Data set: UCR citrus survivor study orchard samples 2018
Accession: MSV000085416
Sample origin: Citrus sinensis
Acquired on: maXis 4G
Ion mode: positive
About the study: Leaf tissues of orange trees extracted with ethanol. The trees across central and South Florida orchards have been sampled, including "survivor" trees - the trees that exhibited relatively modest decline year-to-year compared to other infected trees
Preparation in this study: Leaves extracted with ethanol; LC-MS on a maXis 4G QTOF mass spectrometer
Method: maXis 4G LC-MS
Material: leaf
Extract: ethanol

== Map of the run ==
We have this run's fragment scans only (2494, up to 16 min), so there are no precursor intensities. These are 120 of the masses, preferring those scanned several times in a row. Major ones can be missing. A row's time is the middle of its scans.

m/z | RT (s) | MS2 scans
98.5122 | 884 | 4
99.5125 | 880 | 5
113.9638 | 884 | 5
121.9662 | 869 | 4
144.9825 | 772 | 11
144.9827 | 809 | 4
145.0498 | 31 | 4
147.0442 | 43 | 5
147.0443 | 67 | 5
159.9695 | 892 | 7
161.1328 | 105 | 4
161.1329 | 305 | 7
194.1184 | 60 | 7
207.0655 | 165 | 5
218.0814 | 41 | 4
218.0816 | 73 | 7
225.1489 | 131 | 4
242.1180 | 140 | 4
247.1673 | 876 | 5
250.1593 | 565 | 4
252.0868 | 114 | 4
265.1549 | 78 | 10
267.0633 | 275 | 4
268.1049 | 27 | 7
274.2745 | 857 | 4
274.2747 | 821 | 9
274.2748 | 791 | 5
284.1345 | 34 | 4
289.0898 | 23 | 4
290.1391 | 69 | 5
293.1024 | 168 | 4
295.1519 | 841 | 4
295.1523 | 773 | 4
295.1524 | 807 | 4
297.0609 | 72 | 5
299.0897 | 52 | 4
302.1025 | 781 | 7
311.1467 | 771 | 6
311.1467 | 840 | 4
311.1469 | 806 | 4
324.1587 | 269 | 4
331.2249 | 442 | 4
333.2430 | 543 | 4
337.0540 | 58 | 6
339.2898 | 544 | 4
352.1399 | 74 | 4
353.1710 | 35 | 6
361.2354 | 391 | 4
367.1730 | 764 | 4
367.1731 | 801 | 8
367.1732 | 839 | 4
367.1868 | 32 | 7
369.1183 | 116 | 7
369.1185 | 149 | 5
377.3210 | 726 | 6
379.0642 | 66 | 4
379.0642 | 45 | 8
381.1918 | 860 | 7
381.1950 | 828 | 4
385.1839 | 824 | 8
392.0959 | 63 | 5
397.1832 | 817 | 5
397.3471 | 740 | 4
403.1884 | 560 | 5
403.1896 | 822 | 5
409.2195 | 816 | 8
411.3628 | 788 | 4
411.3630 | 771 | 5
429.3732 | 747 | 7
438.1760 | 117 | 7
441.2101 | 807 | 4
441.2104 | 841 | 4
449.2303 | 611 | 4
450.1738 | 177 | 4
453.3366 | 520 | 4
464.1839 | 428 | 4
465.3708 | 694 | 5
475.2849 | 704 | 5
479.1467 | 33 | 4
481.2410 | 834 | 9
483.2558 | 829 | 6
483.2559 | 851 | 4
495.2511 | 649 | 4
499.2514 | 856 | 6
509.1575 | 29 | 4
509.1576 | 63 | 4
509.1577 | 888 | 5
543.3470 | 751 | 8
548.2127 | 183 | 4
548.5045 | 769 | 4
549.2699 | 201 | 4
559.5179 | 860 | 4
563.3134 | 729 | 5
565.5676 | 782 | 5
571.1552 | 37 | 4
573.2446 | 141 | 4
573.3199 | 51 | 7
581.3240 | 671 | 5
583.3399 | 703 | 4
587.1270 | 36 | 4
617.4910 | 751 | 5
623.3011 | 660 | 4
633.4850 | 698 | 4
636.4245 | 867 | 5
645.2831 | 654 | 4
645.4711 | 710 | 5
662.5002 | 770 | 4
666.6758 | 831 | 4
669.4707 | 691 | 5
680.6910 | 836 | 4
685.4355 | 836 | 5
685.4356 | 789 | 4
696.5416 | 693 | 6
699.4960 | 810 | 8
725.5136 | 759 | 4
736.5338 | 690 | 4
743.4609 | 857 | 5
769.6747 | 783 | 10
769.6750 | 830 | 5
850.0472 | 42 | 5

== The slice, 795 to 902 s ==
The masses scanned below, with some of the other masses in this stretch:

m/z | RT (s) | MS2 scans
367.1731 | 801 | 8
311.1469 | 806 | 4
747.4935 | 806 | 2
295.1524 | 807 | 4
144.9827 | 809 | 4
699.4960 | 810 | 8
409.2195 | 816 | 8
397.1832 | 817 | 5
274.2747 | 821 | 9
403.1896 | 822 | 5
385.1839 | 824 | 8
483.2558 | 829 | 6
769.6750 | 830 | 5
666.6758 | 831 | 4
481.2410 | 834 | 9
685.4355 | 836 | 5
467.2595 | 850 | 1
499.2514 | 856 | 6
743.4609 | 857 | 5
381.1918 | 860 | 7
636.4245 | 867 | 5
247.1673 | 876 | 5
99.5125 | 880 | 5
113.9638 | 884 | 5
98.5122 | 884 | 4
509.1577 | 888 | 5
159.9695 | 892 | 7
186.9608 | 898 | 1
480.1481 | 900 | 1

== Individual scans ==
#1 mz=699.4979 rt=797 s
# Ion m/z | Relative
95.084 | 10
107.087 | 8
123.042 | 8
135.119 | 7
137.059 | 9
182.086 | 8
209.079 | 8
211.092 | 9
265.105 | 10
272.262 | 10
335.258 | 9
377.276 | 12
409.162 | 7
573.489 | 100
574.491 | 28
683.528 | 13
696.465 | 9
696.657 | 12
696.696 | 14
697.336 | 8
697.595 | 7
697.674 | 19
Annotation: Likely formula C39H71O8P ([M+H]+, ion C39H72O8P+).

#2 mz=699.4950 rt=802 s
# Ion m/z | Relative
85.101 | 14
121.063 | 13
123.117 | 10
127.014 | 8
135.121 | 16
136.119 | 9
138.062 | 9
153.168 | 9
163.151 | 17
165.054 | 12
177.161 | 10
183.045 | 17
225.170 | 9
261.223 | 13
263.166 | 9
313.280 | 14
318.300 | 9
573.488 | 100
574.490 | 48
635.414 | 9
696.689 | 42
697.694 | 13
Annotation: Tentative composition C39H72O8P+. This scan alone may not settle the call.

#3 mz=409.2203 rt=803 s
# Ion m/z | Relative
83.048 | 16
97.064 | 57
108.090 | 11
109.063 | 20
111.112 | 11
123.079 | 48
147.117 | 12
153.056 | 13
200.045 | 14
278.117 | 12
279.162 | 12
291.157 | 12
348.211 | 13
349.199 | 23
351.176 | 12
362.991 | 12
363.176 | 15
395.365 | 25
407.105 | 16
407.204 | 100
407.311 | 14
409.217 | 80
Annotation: Losses from the precursor: C2H4O2 to 349.199. Fragments with one fitting formula: 147.117 C11H15+.

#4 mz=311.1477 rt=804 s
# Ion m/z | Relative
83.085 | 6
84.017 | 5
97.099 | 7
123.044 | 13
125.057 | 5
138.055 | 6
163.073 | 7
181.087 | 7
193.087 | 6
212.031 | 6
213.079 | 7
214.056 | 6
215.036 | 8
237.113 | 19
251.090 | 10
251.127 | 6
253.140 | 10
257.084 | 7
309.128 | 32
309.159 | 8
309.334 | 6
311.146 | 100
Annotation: Tentative composition C14H24NaO6+. This scan alone may not settle the call.

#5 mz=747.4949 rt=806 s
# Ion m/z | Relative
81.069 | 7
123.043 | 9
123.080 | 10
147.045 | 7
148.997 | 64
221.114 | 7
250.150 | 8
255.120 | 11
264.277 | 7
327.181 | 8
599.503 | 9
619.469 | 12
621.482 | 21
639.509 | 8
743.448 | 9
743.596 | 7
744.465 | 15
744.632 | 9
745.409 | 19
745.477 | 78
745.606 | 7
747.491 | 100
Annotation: Tentative composition C41H73NaO8P+.

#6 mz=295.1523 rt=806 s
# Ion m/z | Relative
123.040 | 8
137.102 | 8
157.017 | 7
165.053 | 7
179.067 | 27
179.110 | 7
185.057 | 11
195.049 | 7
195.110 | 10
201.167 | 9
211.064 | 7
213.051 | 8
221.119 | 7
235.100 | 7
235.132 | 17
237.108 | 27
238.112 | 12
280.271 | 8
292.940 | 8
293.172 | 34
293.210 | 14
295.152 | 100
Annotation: Tentative composition C14H24NaO5+. This scan alone may not settle the call.

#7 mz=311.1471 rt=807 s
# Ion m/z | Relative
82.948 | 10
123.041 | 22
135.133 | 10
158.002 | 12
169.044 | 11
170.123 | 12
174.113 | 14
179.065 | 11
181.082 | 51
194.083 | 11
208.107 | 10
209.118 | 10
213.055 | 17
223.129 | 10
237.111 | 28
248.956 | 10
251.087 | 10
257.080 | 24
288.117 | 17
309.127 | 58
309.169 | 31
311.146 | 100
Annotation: Tentative composition C14H24NaO6+. This scan alone may not settle the call. Some main peaks are unassigned, so the spectrum may be mixed.

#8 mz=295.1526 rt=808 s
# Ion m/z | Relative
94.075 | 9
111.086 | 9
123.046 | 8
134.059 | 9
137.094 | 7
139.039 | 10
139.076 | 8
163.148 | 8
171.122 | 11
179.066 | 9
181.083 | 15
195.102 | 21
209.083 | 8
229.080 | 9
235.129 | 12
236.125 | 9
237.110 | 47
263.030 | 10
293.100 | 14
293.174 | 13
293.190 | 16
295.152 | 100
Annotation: Tentative composition C14H24NaO5+. This scan alone may not settle the call.

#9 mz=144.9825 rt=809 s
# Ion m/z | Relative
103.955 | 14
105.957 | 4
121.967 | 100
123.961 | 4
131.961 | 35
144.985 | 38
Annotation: Likely inorganic or metal-containing ion. (p = 0.80)

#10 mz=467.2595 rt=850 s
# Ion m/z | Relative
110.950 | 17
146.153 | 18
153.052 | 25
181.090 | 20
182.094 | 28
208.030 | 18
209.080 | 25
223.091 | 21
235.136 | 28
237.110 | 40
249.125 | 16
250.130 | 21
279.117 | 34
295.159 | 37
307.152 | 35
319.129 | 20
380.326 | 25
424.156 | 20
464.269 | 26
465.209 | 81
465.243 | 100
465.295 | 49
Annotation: No annotation.

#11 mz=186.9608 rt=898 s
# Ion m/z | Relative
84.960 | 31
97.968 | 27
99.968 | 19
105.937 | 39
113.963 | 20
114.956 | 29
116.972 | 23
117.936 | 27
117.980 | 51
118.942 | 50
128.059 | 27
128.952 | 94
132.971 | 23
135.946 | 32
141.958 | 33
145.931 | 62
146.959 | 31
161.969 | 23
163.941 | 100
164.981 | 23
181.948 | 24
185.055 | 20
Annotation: Likely inorganic or metal-containing ion. (p = 0.65)

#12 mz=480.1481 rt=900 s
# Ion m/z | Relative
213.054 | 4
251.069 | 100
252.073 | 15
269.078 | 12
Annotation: Not annotated.

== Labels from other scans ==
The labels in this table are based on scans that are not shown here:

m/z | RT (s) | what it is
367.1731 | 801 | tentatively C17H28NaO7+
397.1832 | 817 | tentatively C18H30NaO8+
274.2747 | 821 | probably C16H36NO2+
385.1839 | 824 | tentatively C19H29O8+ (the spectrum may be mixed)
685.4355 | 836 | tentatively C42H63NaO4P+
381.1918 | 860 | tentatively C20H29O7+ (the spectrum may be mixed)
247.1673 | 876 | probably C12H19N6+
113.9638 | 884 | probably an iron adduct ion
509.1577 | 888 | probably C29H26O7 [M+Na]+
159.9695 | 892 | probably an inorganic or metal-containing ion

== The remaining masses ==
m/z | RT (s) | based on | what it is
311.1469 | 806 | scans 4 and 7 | tentatively C14H24NaO6+
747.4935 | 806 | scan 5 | tentatively C41H73NaO8P+
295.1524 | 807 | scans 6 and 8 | tentatively C14H24NaO5+
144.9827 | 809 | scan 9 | probably an inorganic or metal-containing ion
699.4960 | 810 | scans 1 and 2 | probably C39H71O8P [M+H]+
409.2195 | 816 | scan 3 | unlabelled
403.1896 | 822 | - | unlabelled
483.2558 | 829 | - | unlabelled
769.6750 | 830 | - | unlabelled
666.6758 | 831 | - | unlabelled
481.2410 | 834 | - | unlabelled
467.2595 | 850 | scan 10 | unlabelled
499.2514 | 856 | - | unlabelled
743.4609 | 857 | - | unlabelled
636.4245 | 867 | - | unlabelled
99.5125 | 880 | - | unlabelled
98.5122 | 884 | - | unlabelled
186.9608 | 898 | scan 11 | probably an inorganic or metal-containing ion
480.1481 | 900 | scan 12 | unlabelled